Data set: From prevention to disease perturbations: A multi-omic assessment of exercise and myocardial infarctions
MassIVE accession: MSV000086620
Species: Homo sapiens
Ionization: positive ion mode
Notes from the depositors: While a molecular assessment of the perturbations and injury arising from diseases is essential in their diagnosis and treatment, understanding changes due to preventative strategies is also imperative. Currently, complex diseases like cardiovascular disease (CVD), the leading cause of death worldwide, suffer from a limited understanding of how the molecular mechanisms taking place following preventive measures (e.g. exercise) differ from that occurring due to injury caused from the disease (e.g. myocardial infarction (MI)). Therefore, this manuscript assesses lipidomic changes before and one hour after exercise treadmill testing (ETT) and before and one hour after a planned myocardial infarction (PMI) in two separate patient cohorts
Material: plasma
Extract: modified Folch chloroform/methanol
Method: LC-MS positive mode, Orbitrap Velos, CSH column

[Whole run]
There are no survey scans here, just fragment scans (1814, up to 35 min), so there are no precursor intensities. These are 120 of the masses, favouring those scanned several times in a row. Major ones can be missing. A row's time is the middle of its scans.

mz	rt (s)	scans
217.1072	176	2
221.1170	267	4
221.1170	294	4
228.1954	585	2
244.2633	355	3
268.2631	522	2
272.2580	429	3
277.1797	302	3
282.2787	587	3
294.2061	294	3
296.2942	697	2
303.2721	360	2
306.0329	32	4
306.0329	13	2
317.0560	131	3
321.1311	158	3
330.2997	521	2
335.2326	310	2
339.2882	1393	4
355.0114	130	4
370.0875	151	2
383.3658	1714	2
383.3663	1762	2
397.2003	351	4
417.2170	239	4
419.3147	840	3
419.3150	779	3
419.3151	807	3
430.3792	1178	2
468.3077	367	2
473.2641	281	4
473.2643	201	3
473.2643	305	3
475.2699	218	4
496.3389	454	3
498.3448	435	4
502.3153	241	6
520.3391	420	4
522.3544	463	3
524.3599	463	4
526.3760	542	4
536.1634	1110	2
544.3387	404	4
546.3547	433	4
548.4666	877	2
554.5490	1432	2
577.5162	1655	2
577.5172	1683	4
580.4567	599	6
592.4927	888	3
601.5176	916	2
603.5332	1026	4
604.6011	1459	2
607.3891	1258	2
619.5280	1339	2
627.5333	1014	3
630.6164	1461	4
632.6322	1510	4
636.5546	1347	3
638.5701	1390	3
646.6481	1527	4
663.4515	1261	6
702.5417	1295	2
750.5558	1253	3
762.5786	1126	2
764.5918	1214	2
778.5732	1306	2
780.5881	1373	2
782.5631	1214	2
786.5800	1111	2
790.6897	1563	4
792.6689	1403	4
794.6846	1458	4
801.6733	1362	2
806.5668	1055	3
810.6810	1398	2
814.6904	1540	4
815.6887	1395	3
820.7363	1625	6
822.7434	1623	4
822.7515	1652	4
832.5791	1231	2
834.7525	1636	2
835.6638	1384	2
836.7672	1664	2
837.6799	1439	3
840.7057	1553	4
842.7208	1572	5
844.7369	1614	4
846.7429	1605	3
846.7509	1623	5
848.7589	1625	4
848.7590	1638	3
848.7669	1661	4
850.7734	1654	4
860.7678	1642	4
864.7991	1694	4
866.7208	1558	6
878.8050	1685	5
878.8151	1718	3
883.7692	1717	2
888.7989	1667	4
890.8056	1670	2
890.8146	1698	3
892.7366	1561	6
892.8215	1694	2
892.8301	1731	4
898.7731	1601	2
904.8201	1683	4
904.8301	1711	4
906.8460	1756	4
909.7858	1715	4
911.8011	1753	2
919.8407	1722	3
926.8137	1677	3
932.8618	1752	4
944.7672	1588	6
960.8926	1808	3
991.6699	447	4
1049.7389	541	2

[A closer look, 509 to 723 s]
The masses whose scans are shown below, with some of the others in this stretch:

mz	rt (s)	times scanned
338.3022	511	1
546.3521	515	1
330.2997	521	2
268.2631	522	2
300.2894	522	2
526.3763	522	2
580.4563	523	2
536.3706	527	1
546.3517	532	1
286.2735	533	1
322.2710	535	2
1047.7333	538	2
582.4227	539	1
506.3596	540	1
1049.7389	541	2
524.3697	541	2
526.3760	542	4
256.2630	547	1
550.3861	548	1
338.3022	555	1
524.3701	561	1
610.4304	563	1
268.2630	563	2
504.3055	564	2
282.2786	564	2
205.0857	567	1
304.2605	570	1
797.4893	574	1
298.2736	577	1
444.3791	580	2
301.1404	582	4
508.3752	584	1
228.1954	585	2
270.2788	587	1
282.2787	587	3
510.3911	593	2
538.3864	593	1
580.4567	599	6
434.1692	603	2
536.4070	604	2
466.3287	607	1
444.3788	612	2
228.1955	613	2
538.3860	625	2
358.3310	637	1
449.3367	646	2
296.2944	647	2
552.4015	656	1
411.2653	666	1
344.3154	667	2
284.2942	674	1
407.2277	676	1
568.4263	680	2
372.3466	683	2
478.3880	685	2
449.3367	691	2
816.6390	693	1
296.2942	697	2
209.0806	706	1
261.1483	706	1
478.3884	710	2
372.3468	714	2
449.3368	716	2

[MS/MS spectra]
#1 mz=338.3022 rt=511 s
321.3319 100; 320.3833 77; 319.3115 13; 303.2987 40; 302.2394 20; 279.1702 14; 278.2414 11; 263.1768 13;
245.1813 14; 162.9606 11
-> Tentative composition C19H41NNaO2+. This ion alone may not settle the call.

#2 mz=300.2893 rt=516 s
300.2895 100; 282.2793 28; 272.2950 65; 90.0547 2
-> Ion C18H38NO2+, likely [M+H]+ of C18H37NO2; structure open. Estimated probability 0.77.
Fragment ions:
  272.2950 C17H38NO+ loss of CO
  282.2793 C18H36NO+ loss of H2O
  300.2895 C18H38NO2+ (precursor)

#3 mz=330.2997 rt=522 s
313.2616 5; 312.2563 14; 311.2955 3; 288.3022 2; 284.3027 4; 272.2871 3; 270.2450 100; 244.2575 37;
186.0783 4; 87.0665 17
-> The ion is C19H40NO3+. This scan alone may not settle the call.

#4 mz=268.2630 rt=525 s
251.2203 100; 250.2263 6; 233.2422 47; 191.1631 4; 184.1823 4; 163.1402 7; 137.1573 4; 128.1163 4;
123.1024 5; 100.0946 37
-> The ion is C17H34NO+. This scan alone may not settle the call. Much of the strong signal is not assigned to this ion.

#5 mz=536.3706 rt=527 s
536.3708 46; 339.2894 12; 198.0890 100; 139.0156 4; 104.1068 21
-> Probably LPC 19:1 or its isomer PC O-19:1, C27H54NO7P, as [M+H]+. Estimated probability 0.83.
Fragment ions:
  104.1068 C5H14NO+
  198.0890 C6H17NO4P+
  339.2894 C21H39O3+ loss of C6H16NO4P
  536.3708 C27H55NO7P+ (precursor)

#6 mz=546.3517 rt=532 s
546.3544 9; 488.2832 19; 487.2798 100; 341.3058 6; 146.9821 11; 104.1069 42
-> Lipid LPC 18:0 (C26H54NO7P, [M+Na]+), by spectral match. Branching and the place of the chain on the backbone are not determined.
Fragment ions:
  104.1069 C5H14NO+
  146.9821 C2H5NaO4P+
  341.3058 C21H41O3+
  487.2798 C23H45NaO7P+ loss of C3H9N
  546.3544 C26H54NNaO7P+ (precursor)

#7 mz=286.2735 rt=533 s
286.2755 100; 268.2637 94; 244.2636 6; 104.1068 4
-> Ion C17H36NO2+, likely [M+H]+ of C17H35NO2; structure open. Estimated probability 0.90.
Fragment ions:
  104.1068 C5H14NO+ loss of C12H22O
  244.2636 C15H34NO+ loss of C2H2O
  268.2637 C17H34NO+ loss of H2O
  286.2755 C17H36NO2+ (precursor)

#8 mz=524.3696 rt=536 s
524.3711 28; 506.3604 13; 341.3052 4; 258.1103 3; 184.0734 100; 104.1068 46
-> Fragments are those of a lysophosphatidylcholine. Mass fits LPC 18:0, C26H54NO7P, as [M+H]+.
Fragment ions:
  104.1068 C5H14NO+
  184.0734 C5H15NO4P+
  506.3604 C26H53NO6P+ loss of H2O
  524.3711 C26H55NO7P+ (precursor)

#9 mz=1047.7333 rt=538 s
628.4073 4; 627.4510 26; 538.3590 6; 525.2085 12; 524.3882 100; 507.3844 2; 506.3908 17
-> Comes out with scan 8, and together they fit one molecule, C26H54NO7P, as [M+H]+ there and [2M+H]+ here. The ion is then C52H109N2O14P2+.

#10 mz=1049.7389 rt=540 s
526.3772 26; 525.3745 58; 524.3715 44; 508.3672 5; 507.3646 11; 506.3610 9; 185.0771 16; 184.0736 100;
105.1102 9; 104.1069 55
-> The ion is C52H109N2O14P2+. The selected precursor is its M+2 isotope peak. Estimated probability 0.94.

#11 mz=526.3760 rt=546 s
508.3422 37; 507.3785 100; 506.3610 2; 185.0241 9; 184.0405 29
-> The ion is C26H55NO7P+. The selected precursor is its M+2 isotope peak.

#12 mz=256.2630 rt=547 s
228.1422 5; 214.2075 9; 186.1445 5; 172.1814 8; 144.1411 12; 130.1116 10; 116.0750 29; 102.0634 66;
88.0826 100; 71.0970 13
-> Tentative composition C16H34NO+. This scan alone may not settle the call. Much of the strong signal is not assigned to this ion.

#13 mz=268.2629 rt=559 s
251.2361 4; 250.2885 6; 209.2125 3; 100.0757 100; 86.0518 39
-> The ion is C17H34NO+. Estimated probability 0.95.
Fragment ions:
  100.0757 C5H10NO+ loss of C12H24

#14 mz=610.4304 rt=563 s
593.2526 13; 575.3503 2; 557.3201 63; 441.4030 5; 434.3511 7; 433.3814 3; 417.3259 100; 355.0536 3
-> The ion is C34H60NO8+. This scan alone may not settle the call.

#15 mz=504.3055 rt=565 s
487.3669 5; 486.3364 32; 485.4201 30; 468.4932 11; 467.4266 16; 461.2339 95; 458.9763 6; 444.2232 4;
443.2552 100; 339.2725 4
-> The ion is C23H48NNaO7P+. This scan alone may not settle the call. Much of the strong signal is not assigned to this ion.

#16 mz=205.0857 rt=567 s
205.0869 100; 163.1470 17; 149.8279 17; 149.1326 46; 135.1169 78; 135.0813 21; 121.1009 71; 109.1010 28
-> The ion is C12H13O3+. This scan alone may not settle the call.

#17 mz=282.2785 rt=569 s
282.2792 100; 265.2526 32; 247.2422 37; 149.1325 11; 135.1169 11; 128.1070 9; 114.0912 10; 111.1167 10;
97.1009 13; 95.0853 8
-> A weak lead: FA 18:1 amide, C18H35NO, [M+H]+. Estimated probability 0.61.
Fragment ions:
  95.0853 C7H11+ loss of C11H25NO
  97.1009 C7H13+ loss of C11H23NO
  111.1167 C8H15+ loss of C10H21NO
  114.0912 C6H12NO+ loss of C12H24
  128.1070 C7H14NO+ loss of C11H22
  135.1169 C10H15+
  149.1325 C11H17+
  247.2422 C18H31+ loss of H2O + NH3
  265.2526 C18H33O+ loss of NH3
  282.2792 C18H36NO+ (precursor)

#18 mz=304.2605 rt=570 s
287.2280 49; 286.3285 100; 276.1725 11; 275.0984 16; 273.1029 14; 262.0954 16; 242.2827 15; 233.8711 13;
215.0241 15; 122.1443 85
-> The ion is C18H35NNaO+. This ion alone may not settle the call.

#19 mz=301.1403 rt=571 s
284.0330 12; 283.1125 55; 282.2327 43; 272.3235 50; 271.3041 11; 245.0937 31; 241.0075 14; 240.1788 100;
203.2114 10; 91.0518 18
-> Tentative composition C16H22NaO4+. This scan alone may not settle the call.

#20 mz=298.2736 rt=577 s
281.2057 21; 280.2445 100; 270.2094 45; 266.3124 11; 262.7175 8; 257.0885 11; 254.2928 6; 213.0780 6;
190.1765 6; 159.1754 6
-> Tentative composition C18H36NO2+. Much of the strong signal is not assigned to this ion.

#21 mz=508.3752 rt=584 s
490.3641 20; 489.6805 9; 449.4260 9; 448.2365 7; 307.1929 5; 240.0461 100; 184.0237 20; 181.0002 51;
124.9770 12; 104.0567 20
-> Tentative composition C26H55NO6P+.

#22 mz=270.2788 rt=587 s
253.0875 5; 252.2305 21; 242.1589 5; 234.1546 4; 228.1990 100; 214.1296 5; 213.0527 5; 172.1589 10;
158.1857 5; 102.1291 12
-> Tentative composition C17H36NO+. This scan alone may not settle the call. Much of the strong signal is not assigned to this ion.

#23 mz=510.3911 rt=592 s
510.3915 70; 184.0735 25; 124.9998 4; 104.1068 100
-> Probably LPC O-18:0, C26H56NO6P, as [M+H]+. Estimated probability 0.76.
Fragment ions:
  104.1068 C5H14NO+
  124.9998 C2H6O4P+
  184.0735 C5H15NO4P+
  510.3915 C26H57NO6P+ (precursor)

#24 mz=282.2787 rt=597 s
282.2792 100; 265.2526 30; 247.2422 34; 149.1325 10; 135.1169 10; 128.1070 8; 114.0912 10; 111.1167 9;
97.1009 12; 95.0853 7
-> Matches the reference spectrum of FA 18:1 amide: C18H35NO, ion [M+H]+.
Fragment ions:
  95.0853 C7H11+ loss of C11H25NO
  97.1009 C7H13+ loss of C11H23NO
  111.1167 C8H15+ loss of C10H21NO
  114.0912 C6H12NO+ loss of C12H24
  128.1070 C7H14NO+ loss of C11H22
  135.1169 C10H15+
  149.1325 C11H17+
  247.2422 C18H31+ loss of H2O + NH3
  265.2526 C18H33O+ loss of NH3
  282.2792 C18H36NO+ (precursor)

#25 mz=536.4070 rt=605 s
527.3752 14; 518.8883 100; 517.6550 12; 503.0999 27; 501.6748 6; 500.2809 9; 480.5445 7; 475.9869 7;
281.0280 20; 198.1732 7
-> The ion is C28H59NO6P+. This scan alone may not settle the call. Much of the strong signal is not assigned to this ion.

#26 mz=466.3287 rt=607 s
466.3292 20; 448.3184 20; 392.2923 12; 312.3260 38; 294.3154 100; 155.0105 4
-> Ion C23H49NO6P+, likely [M+H]+ of C23H48NO6P; structure open. Estimated probability 0.98.
Fragment ions:
  294.3154 C20H40N+ loss of C3H9O6P
  312.3260 C20H42NO+ loss of C3H7O5P
  392.2923 C20H43NO4P+ loss of C3H6O2
  448.3184 C23H47NO5P+ loss of H2O
  466.3292 C23H49NO6P+ (precursor)

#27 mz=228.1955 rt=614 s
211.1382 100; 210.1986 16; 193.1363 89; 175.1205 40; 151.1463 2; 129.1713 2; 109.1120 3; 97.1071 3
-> Tentative composition C13H26NO2+. This scan alone may not settle the call. Much of the strong signal is not assigned to this ion.

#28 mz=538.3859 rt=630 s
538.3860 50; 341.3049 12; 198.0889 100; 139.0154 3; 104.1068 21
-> Ion C27H57NO7P+, likely [M+H]+ of C27H56NO7P; structure open. Estimated probability 0.87.
Fragment ions:
  104.1068 C5H14NO+
  198.0889 C6H17NO4P+
  341.3049 C21H41O3+ loss of C6H16NO4P
  538.3860 C27H57NO7P+ (precursor)
Ranked candidates:
  CCCCCCCCCCCCCCCCOCC(COP(=O)([O-])OCCC[N+](C)(C)C)OC(C)=O as [M+H]+: 7%
  CCCCCCCCCCCCCCCCOCC(COP(=O)(OC)OCC[N+](C)(C)C)OC(C)=O as [M]+: 4%
  CCCCCCCCCCCCCCCCCC(=O)OCC(O)COP(=O)([O-])OCCC[N+](C)(C)C as [M+H]+: 4%
  none of these: 85%

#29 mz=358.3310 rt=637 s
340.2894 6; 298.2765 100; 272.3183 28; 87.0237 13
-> Tentative composition C21H44NO3+.

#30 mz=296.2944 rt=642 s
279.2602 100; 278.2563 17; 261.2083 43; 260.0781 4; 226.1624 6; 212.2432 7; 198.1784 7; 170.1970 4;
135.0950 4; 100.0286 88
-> Tentative composition C19H38NO+. This scan alone may not settle the call.

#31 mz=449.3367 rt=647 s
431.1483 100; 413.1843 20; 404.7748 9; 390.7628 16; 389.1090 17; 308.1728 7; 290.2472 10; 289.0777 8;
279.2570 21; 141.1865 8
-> Tentative composition C26H45N2O4+. This scan alone may not settle the call. Much of the strong signal is not assigned to this ion.

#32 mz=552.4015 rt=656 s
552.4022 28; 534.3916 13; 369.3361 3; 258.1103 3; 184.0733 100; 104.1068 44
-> lysophosphatidylcholine; LPC 20:0; C28H58NO7P; [M+H]+.
Fragment ions:
  104.1068 C5H14NO+
  184.0733 C5H15NO4P+
  534.3916 C28H57NO6P+ loss of H2O
  552.4022 C28H59NO7P+ (precursor)

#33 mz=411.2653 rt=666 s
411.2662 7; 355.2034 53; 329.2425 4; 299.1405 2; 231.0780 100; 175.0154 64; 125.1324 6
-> Tentative composition C23H40O4P+. Estimated probability 0.66.
Fragment ions:
  125.1324 C9H17+
  175.0154 C6H8O4P+
  231.0780 C10H16O4P+ loss of C13H24
  355.2034 C19H32O4P+ loss of C4H8
  411.2662 C23H40O4P+ (precursor)
Ranked candidates for C23H39O4P [M+H]+:
  CCCCOP(=O)(OCCCC)Oc1ccc(C2CCC(CCC)CC2)cc1 (in silico): 16%
  none of these: 84%

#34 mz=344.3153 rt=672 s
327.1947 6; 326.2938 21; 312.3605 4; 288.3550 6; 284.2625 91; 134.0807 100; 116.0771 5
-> Ion C20H42NO3+, likely [M+H]+ of C20H41NO3; structure open.

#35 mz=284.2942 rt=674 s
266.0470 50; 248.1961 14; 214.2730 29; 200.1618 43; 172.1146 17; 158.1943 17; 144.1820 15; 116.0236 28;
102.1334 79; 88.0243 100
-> Tentative composition C18H38NO+.

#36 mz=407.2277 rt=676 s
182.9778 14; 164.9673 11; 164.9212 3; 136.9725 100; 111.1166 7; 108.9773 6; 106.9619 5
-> Ion C20H39O4S2+, likely [M+H]+ of C20H38O4S2; structure open. Estimated probability 0.95.
Fragment ions:
  106.9619 C2H3OS2+
  108.9773 C2H5OS2+
  111.1166 C8H15+
  136.9725 C3H5O2S2+
  164.9673 C4H5O3S2+
  182.9778 C4H7O4S2+
Ranked candidates for C20H38O4S2 [M+H]+:
  CCCCC(CC)COC(=O)CSSCC(=O)OCC(CC)CCCC: 26%
  CC(C)CCCCCOC(=O)CSSCC(=O)OCCCCCC(C)C: 12%
  octyl 2-[(2-octoxy-2-oxoethyl)disulfanyl]acetate, CCCCCCCCOC(=O)CSSCC(=O)OCCCCCCCC: 6%
  none of these: 56%

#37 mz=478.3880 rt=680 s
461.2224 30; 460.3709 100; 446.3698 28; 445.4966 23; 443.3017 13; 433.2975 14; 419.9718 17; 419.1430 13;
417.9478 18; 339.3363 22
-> Tentative composition C29H52NO4+.

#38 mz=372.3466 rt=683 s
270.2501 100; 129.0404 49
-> The ion is C22H46NO3+. This scan alone may not settle the call. Much of the strong signal is not assigned to this ion.

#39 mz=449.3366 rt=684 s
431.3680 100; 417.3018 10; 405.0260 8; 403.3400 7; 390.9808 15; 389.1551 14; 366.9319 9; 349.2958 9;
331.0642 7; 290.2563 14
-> Tentative composition C26H45N2O4+. This scan alone may not settle the call. Much of the strong signal is not assigned to this ion.

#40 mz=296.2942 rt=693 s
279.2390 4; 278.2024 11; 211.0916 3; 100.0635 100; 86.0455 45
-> Tentative composition C19H38NO+. This scan alone may not settle the call.

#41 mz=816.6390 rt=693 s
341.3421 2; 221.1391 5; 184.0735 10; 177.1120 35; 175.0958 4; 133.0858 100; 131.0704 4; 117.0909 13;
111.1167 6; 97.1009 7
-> Ion C42H90NO13+, likely [M+NH4]+ of C42H86O13; structure open. Estimated probability 0.93. Likely class: Organooxygen compounds.
Fragment ions:
  97.1009 C7H13+
  111.1167 C8H15+
  117.0909 C6H13O2+
  133.0858 C6H13O3+
  177.1120 C8H17O4+
  221.1391 C10H21O5+
Ranked candidates for C42H86O13 [M+NH4]+:
  CCCCCCCCCCCCCCCCCCOCCOCCOCCOCCOCCOCCOCCOCCOCCOCCOCCOCCO: 49%
  none of these: 51%

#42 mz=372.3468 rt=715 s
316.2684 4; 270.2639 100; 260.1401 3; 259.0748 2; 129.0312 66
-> Tentative composition C22H46NO3+. This scan alone may not settle the call. Much of the strong signal is not assigned to this ion.

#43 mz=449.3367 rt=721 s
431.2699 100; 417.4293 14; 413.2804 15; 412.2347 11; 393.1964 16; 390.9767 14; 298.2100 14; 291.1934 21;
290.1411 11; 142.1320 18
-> Tentative composition C26H45N2O4+. This scan alone may not settle the call. Much of the strong signal is not assigned to this ion.

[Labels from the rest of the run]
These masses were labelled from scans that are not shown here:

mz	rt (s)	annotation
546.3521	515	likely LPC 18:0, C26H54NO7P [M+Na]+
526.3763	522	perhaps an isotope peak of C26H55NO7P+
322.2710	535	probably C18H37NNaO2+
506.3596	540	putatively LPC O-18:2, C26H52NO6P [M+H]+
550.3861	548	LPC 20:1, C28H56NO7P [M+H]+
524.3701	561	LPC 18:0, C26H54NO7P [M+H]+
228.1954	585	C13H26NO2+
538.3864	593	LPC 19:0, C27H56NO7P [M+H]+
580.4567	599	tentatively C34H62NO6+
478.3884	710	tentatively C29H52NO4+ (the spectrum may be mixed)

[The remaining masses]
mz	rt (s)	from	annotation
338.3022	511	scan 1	tentatively C19H41NNaO2+
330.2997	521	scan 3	probably C19H40NO3+
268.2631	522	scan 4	probably C17H34NO+ (the spectrum may be mixed)
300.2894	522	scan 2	probably C18H37NO2 [M+H]+
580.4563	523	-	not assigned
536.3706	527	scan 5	likely LPC 19:1 or its isomer PC O-19:1, C27H54NO7P [M+H]+
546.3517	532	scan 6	putatively LPC 18:0, C26H54NO7P [M+Na]+
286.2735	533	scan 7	probably C17H35NO2 [M+H]+
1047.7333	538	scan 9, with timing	probably [2M+H]+ of the molecule that gives 524.3697 (LPC 18:0)
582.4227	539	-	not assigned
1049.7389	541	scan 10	perhaps an isotope peak of C52H109N2O14P2+
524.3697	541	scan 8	LPC 18:0, C26H54NO7P [M+H]+
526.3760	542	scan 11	perhaps an isotope peak of C26H55NO7P+
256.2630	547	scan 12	tentatively C16H34NO+ (the spectrum may be mixed)
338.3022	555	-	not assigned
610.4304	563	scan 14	probably C34H60NO8+
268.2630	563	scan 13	C17H34NO+
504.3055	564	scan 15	probably C23H48NNaO7P+ (the spectrum may be mixed)
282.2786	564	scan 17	tentatively FA 18:1 amide, C18H35NO [M+H]+, usually a lab contaminant
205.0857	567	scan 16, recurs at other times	probably C12H13O3+ (perhaps background, or a peak's tail)
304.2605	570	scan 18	probably C18H35NNaO+
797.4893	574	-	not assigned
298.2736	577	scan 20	tentatively C18H36NO2+ (the spectrum may be mixed)
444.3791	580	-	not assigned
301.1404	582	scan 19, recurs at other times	tentatively C16H22NaO4+ (perhaps background, or a peak's tail)
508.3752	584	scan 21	tentatively C26H55NO6P+
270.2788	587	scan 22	tentatively C17H36NO+ (the spectrum may be mixed)
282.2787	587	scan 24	putatively FA 18:1 amide, C18H35NO [M+H]+, usually a lab contaminant
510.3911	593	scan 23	likely LPC O-18:0, C26H56NO6P [M+H]+
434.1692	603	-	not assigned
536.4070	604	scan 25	probably C28H59NO6P+ (the spectrum may be mixed)
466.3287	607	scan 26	probably C23H48NO6P [M+H]+
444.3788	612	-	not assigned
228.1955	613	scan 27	tentatively C13H26NO2+ (the spectrum may be mixed)
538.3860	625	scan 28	probably C27H56NO7P [M+H]+
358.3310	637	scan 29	tentatively C21H44NO3+
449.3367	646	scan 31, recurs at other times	tentatively C26H45N2O4+ (the spectrum may be mixed) (perhaps background, or a peak's tail)
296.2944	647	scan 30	tentatively C19H38NO+
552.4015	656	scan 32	LPC 20:0, C28H58NO7P [M+H]+
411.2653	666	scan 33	tentatively C23H40O4P+
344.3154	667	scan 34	probably C20H41NO3 [M+H]+
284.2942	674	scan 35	tentatively C18H38NO+
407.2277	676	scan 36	probably C20H38O4S2 [M+H]+
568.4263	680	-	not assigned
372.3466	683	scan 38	probably C22H46NO3+ (the spectrum may be mixed)
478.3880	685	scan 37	tentatively C29H52NO4+
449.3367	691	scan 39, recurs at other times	tentatively C26H45N2O4+ (the spectrum may be mixed) (perhaps background, or a peak's tail)
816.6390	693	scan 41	probably C42H86O13 [M+NH4]+
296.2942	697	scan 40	tentatively C19H38NO+
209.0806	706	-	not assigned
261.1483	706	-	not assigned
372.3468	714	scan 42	tentatively C22H46NO3+ (the spectrum may be mixed)
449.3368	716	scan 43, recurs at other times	tentatively C26H45N2O4+ (the spectrum may be mixed) (perhaps background, or a peak's tail)

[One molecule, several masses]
- At 541 s, 2 masses probably come from one molecule, LPC 18:0 (C26H54NO7P): 524.3697 [M+H]+ and 1047.7333 [2M+H]+.